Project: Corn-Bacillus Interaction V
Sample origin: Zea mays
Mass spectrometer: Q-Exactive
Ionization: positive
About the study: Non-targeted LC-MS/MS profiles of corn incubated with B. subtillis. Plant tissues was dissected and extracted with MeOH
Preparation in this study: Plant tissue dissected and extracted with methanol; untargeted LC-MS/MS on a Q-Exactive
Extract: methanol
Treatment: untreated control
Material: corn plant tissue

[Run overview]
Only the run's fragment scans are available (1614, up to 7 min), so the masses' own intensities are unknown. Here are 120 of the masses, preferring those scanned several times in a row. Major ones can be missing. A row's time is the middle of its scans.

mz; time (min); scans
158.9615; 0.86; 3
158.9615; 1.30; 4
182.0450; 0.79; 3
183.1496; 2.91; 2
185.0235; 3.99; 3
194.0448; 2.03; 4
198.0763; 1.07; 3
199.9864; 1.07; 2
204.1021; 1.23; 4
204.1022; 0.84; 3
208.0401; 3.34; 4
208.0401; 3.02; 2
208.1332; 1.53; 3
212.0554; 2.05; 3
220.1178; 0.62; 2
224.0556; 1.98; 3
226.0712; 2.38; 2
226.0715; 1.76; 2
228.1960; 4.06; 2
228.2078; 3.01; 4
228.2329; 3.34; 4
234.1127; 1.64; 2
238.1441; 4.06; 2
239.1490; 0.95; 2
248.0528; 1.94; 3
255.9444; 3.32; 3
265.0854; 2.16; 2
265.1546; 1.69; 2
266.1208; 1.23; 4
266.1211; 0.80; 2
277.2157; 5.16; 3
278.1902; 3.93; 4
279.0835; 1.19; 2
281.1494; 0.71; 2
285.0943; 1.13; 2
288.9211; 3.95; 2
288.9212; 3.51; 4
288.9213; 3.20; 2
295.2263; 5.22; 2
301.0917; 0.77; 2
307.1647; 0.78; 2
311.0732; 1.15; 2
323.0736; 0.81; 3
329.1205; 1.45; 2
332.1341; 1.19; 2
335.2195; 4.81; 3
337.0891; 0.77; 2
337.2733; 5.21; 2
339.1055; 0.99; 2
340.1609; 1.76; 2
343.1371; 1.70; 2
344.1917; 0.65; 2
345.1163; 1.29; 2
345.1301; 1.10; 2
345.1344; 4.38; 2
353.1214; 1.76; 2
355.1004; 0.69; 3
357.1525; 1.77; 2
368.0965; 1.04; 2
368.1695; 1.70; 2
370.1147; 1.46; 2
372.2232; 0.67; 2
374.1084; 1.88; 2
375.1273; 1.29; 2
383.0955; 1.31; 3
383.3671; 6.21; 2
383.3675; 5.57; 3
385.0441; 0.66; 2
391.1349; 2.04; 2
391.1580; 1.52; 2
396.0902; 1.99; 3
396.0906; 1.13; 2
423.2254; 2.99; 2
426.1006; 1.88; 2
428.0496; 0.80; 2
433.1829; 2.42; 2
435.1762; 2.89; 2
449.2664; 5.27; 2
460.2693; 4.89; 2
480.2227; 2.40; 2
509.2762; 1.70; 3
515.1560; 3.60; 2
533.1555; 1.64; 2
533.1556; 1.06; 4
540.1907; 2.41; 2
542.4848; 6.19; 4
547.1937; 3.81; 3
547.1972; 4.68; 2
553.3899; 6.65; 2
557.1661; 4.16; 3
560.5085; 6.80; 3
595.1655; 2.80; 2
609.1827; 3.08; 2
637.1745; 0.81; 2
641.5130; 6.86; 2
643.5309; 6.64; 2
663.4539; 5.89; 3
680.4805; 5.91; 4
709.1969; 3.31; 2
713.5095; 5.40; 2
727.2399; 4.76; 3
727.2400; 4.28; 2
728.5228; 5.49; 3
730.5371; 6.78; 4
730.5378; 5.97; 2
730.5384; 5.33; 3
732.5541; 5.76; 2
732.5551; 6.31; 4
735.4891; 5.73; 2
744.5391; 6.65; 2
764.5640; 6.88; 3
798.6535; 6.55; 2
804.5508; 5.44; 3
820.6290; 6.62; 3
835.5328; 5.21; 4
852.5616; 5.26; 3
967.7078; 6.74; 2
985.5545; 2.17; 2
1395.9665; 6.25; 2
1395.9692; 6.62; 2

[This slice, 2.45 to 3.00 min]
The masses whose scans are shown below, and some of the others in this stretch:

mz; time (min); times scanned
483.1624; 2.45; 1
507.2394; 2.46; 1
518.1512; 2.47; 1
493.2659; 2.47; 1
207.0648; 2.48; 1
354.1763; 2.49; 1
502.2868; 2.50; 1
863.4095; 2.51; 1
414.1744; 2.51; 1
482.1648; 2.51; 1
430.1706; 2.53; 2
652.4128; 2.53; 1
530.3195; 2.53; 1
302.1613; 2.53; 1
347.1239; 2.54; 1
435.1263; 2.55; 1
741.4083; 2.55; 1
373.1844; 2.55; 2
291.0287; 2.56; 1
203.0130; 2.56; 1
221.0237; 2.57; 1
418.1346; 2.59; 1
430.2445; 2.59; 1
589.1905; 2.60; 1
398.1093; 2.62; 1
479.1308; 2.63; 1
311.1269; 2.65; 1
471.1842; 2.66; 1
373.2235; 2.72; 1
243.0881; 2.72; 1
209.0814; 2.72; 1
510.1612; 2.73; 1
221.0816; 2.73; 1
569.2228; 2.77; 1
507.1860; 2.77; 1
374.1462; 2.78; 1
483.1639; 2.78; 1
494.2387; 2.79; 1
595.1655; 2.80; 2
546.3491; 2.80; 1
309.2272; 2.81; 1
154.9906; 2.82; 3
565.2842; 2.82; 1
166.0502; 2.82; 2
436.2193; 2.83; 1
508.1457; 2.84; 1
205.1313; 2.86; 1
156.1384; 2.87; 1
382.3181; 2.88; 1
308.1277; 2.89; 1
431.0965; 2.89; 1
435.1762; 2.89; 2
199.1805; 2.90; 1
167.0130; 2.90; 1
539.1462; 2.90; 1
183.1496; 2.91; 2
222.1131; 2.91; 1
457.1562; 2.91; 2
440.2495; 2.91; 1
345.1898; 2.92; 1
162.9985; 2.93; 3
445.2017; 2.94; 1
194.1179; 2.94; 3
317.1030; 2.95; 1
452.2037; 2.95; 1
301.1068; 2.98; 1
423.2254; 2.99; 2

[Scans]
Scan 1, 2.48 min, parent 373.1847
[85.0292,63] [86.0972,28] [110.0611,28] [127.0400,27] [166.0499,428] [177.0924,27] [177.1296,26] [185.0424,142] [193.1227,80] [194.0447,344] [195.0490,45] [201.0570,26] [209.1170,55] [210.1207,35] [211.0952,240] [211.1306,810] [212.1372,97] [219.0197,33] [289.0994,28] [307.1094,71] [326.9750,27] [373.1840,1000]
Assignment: Tentative composition C16H30NaO8+. Confidence 0.76.
Fragment ions:
  85.0292: C4H5O2+
  185.0424: C6H10NaO5+
  193.1227: C12H17O2+
  211.0952: C9H16NaO4+
  211.1306: C10H20NaO3+
  373.1840: precursor

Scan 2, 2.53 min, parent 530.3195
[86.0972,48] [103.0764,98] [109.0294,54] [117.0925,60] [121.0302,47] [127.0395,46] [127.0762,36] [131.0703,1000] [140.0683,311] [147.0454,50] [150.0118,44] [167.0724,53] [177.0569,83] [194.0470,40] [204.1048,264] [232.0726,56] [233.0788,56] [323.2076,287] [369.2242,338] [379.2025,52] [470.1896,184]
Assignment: Small ions: 109.0294 C6H5O2+, 103.0764 C5H11O2+.

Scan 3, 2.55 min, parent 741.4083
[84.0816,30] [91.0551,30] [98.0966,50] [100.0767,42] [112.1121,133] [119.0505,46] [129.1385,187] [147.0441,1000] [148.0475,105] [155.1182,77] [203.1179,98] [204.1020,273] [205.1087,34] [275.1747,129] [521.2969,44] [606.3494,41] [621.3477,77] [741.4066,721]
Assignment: Small ions: 129.1385 C7H17N2+, 112.1121 C7H14N+, 98.0966 C6H12N+.

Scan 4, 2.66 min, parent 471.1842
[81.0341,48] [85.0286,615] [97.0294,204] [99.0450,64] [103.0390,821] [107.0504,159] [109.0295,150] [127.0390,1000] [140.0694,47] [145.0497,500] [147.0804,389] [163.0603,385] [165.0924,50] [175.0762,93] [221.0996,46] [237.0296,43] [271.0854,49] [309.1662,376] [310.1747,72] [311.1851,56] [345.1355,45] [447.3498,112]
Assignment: Tentative composition C22H31O11+. Confidence 0.51.
Fragment ions:
  81.0341: C5H5O+
  85.0286: C4H5O2+
  97.0294: C5H5O2+
  99.0450: C5H7O2+
  103.0390: C4H7O3+
  109.0295: C6H5O2+
  127.0390: C6H7O3+
  145.0497: C6H9O4+
  147.0804: C10H11O+
  163.0603: C6H11O5+
  175.0762: C11H11O2+
  311.1851: C17H27O5+
  345.1355: C19H21O6+

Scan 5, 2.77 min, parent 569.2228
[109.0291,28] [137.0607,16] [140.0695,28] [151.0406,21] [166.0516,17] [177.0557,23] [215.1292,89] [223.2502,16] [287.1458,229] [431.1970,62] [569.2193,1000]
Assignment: Small ions: 137.0607 C8H9O2+, 109.0291 C6H5O2+.

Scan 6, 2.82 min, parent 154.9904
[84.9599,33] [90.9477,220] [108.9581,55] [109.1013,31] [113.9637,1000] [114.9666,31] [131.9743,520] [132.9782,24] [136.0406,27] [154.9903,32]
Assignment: Likely inorganic or metal-containing ion. Confidence 0.80.

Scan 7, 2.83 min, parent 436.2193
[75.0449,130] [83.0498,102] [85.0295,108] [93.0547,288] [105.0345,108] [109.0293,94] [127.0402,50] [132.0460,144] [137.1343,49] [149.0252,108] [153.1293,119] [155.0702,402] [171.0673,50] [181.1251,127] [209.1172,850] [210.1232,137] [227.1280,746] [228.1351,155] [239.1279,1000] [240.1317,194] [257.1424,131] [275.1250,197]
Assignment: Small ions: 109.0293 C6H5O2+, 93.0547 C3H9O3+, 85.0295 C4H5O2+, 83.0498 C5H7O+, 75.0449 C3H7O2+.

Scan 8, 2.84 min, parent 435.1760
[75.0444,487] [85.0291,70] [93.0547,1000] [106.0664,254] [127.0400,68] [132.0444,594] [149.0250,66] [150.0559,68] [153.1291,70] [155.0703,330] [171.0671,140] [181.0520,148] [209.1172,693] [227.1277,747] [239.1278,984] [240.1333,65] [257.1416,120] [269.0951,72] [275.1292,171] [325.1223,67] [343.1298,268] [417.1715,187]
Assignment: Ion C21H27N2O8+, likely [M+H]+ of C21H26N2O8; structure open. Confidence 0.80. Class: Benzene and substituted derivatives. This scan alone may not settle the call.
Structure candidates for C21H26N2O8 [M+H]+, most likely first:
  O=C(Nc1ccc(Cc2ccc(NC(=O)OCC(O)CO)cc2)cc1)OCC(O)CO (in silico): 15%
  none of these: 85%
Fragment ions:
  75.0444: C3H7O2+
  85.0291: C4H5O2+
  93.0547: C3H9O3+
  127.0400: C6H7O3+
  132.0444: C8H6NO+
  150.0559: C8H8NO2+
  155.0703: C8H11O3+
  171.0671: C11H9NO+•
  181.0520: C12H7NO+•
  209.1172: C12H17O3+
  227.1277: C12H19O4+
  239.1278: C13H19O4+
  257.1416: C16H19NO2+•
  269.0951: C20H13O+
  275.1292: C16H19O4+
  343.1298: C18H19N2O5+

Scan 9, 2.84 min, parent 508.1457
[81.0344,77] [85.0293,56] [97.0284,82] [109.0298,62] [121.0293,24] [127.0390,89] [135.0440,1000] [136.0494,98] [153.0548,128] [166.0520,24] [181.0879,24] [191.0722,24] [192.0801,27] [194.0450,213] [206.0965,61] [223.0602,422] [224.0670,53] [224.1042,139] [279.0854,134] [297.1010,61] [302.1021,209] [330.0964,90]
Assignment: Tentative composition C23H26NO12+. Confidence 0.56.
Fragment ions:
  81.0344: C5H5O+
  85.0293: C4H5O2+
  97.0284: C5H5O2+
  127.0390: C6H7O3+
  135.0440: C8H7O2+
  153.0548: C8H9O3+
  194.0450: C9H8NO4+
  206.0965: C15H12N+
  223.0602: C11H11O5+
  224.1042: C12H16O4+•
  279.0854: C14H15O6+
  302.1021: C16H16NO5+
  330.0964: C17H16NO6+

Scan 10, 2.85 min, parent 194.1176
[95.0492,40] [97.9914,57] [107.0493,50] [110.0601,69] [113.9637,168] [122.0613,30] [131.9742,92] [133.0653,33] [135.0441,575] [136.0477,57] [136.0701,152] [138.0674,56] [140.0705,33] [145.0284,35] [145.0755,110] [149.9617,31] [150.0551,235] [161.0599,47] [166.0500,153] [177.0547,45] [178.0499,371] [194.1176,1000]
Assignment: Ion C11H16NO2+, likely [M+H]+ of C11H15NO2; structure open.

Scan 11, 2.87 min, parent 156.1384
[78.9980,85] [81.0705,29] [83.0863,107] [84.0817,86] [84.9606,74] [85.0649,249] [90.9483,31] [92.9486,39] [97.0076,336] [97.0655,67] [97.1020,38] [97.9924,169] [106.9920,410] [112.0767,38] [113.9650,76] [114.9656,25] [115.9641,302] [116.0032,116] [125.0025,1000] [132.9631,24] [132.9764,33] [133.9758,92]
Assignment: Tentative composition C9H18NO+. Possibly formed in the source. Some main peaks are unassigned, so the spectrum may be mixed.

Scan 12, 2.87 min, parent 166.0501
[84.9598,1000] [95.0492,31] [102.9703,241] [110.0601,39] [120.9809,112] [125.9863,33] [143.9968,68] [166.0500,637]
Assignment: Likely calcium adduct ion: CaC2H12N3O3+. Confidence 0.59.

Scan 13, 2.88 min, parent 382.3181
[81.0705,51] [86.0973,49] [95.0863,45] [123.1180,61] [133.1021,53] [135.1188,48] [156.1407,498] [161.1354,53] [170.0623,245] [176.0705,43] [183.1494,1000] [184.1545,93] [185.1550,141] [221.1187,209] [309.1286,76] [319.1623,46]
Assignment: The ion is C20H40N5O2+. This ion alone may not settle the call.

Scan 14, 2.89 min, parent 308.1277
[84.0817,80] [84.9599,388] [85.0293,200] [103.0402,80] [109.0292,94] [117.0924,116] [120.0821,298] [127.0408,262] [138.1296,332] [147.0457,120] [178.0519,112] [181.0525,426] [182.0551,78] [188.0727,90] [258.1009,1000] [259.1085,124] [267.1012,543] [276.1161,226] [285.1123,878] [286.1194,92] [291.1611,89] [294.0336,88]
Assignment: Small ions: 109.0292 C6H5O2+, 85.0293 C4H5O2+, 84.0817 C5H10N+.

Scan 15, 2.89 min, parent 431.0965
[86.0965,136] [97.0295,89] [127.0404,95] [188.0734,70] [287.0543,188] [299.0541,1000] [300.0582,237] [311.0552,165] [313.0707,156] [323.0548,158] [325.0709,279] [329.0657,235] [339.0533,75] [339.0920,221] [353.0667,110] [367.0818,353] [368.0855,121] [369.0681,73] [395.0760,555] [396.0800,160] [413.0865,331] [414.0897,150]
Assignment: Ranked ion formulas (unconfirmed): C19H19ClF3N2O4+, score 0.27; C18H19F3N2O5P+, score 0.21. Losses from the precursor: H2O to 413.0865, 2 H2O to 395.0760, CH2O2 + H2O to 367.0818, C5H8O4 to 299.0541. Small ions: 97.0295 C5H5O2+, 86.0965 C5H12N+.

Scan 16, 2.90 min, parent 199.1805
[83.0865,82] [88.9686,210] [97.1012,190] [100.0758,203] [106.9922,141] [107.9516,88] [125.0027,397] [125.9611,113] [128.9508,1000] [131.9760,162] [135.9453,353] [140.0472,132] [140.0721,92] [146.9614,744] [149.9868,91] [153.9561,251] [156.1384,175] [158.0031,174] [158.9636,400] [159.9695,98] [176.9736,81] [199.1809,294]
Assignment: Tentative composition C11H23N2O+. This spectrum alone may not be enough to confirm it. Some main peaks are unassigned, so the spectrum may be mixed.

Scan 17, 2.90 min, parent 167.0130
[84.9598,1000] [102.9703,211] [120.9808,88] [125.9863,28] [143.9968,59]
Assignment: Likely inorganic or metal-containing ion. Confidence 0.80.

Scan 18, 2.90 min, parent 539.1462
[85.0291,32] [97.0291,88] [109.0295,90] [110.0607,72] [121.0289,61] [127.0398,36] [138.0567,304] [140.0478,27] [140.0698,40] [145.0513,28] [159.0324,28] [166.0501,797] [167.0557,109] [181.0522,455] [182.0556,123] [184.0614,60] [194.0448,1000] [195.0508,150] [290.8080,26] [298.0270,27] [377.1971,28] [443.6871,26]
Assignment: Tentative composition C23H27N2O13+. Confidence 0.64.
Fragment ions:
  97.0291: C5H5O2+
  109.0295: C6H5O2+
  110.0607: C6H8NO+
  121.0289: C7H5O2+
  140.0698: C7H10NO2+
  166.0501: C8H8NO3+
  181.0522: C12H7NO+•
  184.0614: C8H10NO4+
  194.0448: C9H8NO4+

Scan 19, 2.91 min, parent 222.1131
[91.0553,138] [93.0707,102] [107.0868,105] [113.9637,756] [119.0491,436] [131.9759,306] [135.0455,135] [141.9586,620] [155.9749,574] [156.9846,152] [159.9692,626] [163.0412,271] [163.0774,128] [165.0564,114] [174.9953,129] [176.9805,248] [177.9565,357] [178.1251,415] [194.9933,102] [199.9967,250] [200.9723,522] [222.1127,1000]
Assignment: The ion is C12H16NO3+. This scan alone may not settle the call. Some main peaks are unassigned, so the spectrum may be mixed.

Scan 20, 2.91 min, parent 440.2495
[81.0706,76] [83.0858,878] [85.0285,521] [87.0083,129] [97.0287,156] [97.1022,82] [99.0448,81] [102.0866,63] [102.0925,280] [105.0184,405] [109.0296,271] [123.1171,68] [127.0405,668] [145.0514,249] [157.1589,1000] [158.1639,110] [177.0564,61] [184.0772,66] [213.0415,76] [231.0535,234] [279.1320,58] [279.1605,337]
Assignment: Tentative composition C19H38NO10+. Confidence 0.81.
Fragment ions:
  81.0706: C6H9+
  83.0858: C6H11+
  85.0285: C4H5O2+
  87.0083: C3H3O3+
  97.0287: C5H5O2+
  97.1022: C7H13+
  99.0448: C5H7O2+
  105.0184: C3H5O4+
  123.1171: C9H15+
  157.1589: C10H21O+
  279.1605: C16H23O4+

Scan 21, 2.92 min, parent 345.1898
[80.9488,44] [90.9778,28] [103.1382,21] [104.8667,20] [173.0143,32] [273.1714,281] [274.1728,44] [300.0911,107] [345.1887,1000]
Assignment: Ion C15H30NaO7+, likely [M+Na]+ of C15H30O7; structure open. This scan alone may not settle the call. Confidence 0.88.
Structure candidates for C15H30O7 [M+Na]+, most likely first:
  CCCCOCCOCCOCCOCCOCCC(=O)O: 39%
  none of these: 61%
Fragment ions:
  273.1714: C14H25O5+
  345.1887: precursor

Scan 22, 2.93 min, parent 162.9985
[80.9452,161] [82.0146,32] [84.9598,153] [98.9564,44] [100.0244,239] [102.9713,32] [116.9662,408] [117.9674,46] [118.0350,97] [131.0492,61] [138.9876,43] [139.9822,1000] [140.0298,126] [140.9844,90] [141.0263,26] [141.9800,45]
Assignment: Likely inorganic or metal-containing ion. Confidence 0.80.

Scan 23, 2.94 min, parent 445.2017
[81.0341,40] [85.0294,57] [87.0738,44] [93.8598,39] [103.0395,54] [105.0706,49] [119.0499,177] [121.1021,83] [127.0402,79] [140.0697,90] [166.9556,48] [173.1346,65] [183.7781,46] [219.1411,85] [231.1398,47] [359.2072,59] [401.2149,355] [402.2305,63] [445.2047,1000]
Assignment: Tentative composition C19H34NaO10+. This ion alone may not settle the call. Confidence 0.51.
Fragment ions:
  81.0341: C5H5O+
  85.0294: C4H5O2+
  103.0395: C4H7O3+
  105.0706: C8H9+
  119.0499: C8H7O+
  121.1021: C9H13+
  359.2072: C18H31O7+
  401.2149: C18H34NaO8+
  445.2047: precursor

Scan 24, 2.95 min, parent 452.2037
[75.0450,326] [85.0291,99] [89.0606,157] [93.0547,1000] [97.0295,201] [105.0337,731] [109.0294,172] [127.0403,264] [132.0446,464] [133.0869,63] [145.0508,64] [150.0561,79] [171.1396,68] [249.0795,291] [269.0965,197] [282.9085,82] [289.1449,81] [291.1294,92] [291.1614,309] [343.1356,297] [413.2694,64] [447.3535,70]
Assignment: Elutes with scan 8, and together they fit one molecule, C21H26N2O8, as [M+H]+ there and [M+NH4]+ here. The ion is then C21H30N3O8+.
Structure candidates for C21H26N2O8 [M+NH4]+, most likely first:
  O=C(Nc1ccc(Cc2ccc(NC(=O)OCC(O)CO)cc2)cc1)OCC(O)CO (in silico): 17%
  O=C(Nc1ccc(Cc2ccc(NC(=O)OC(CO)CO)cc2)cc1)OC(CO)CO: 5%
  none of these: 78%
Fragment ions:
  75.0450: C3H7O2+
  85.0291: C4H5O2+
  89.0606: C4H9O2+
  93.0547: C3H9O3+
  97.0295: C5H5O2+
  105.0337: C7H5O+
  109.0294: C6H5O2+
  132.0446: C8H6NO+
  133.0869: C6H13O3+
  269.0965: C8H17N2O8+
  289.1449: C17H21O4+
  291.1614: C20H21NO+•
  343.1356: C14H21N3O7+•

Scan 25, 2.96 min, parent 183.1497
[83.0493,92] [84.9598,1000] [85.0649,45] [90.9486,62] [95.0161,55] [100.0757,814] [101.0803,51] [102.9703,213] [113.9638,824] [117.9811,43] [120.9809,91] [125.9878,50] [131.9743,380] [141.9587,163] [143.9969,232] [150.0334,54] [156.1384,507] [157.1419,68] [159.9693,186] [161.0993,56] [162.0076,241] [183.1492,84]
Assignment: The ion is C10H19N2O+. This scan alone may not settle the call. Some main peaks are unassigned, so the spectrum may be mixed.

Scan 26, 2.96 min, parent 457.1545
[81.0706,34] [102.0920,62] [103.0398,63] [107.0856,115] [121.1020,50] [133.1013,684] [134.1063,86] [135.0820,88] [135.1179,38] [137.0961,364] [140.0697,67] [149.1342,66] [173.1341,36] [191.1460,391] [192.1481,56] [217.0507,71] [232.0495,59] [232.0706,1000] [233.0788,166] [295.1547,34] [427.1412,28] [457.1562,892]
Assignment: Comes out with scan 8, and the two masses fit one molecule, C21H26N2O8, as [M+H]+ there and [M+Na]+ here. From this scan alone: Ranked ion formulas (unconfirmed): C22H25N4O5S+, score 0.16. Small ions: 133.1013 C10H13+, 121.1020 C9H13+, 107.0856 C8H11+, 103.0398 C4H7O3+, 102.0920 C5H12NO+.

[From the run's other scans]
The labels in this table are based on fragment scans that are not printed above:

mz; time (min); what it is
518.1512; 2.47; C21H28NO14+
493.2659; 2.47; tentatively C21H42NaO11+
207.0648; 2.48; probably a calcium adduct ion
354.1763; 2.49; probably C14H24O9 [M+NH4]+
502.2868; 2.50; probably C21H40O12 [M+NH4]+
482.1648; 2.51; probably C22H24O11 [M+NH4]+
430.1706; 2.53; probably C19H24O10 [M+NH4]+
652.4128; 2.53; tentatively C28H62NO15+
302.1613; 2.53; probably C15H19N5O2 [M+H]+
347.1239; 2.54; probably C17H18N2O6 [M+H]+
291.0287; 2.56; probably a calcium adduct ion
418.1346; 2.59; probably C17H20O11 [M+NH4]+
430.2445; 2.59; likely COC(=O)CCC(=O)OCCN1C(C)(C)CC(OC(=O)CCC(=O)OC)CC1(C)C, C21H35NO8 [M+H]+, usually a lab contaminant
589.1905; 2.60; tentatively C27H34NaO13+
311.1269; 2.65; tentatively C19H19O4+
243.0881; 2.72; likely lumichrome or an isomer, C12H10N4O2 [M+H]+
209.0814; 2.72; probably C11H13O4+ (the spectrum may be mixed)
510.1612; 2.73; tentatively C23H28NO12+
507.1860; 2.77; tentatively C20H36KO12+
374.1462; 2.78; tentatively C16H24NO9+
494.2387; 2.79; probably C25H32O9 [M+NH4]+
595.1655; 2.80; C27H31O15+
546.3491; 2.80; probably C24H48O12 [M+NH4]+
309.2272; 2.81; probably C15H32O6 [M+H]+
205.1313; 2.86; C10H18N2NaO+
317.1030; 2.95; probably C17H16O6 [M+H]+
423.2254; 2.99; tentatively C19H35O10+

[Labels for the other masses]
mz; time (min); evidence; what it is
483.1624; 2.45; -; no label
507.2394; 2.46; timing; probably [M+Na]+ of the molecule that gives 502.2868 (C21H40O12)
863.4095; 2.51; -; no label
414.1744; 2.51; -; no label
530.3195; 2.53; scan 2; no label
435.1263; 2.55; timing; probably [M+Na]+ of the molecule that gives 430.1706 (C19H24O10)
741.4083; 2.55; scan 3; no label
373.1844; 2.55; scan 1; tentatively C16H30NaO8+
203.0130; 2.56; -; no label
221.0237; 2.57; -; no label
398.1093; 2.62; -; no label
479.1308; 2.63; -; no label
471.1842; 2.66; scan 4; tentatively C22H31O11+
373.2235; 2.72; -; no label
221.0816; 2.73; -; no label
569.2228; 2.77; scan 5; no label
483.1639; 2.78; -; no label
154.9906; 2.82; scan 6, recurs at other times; probably an inorganic or metal-containing ion (perhaps background, or a peak's tail)
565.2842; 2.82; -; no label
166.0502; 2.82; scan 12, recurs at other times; probably a calcium adduct ion (perhaps background, or a peak's tail)
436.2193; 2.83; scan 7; no label
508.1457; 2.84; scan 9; tentatively C23H26NO12+
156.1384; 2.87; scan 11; tentatively C9H18NO+ (the spectrum may be mixed)
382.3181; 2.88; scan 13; probably C20H40N5O2+
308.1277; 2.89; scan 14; no label
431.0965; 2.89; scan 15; no label
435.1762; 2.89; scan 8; probably C21H26N2O8 [M+H]+
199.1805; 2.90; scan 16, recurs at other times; tentatively C11H23N2O+ (the spectrum may be mixed) (perhaps background, or a peak's tail)
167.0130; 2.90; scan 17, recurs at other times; probably an inorganic or metal-containing ion (perhaps background, or a peak's tail)
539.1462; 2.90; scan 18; tentatively C23H27N2O13+
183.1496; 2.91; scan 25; probably C10H19N2O+ (the spectrum may be mixed)
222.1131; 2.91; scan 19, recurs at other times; probably C12H16NO3+ (the spectrum may be mixed) (perhaps background, or a peak's tail)
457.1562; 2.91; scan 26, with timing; probably [M+Na]+ of the molecule that gives 435.1762 (C21H26N2O8)
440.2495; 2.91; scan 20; tentatively C19H38NO10+
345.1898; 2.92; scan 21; probably C15H30O7 [M+Na]+
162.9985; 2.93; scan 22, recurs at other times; probably an inorganic or metal-containing ion (perhaps background, or a peak's tail)
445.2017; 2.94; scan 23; tentatively C19H34NaO10+
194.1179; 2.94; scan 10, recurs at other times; probably C11H15NO2 [M+H]+ (perhaps background, or a peak's tail)
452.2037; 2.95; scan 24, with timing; probably [M+NH4]+ of the molecule that gives 435.1762 (C21H26N2O8)
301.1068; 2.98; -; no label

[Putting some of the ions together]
- At 2.50 min, 2 masses probably come from one molecule, C21H40O12: 502.2868 [M+NH4]+ and 507.2394 [M+Na]+.
- At 2.53 min, 2 masses probably come from one molecule, C19H24O10: 430.1706 [M+NH4]+ and 435.1263 [M+Na]+.
- At 2.89 min, 3 masses probably come from one molecule, C21H26N2O8: 435.1762 [M+H]+, 457.1562 [M+Na]+ and 452.2037 [M+NH4]+.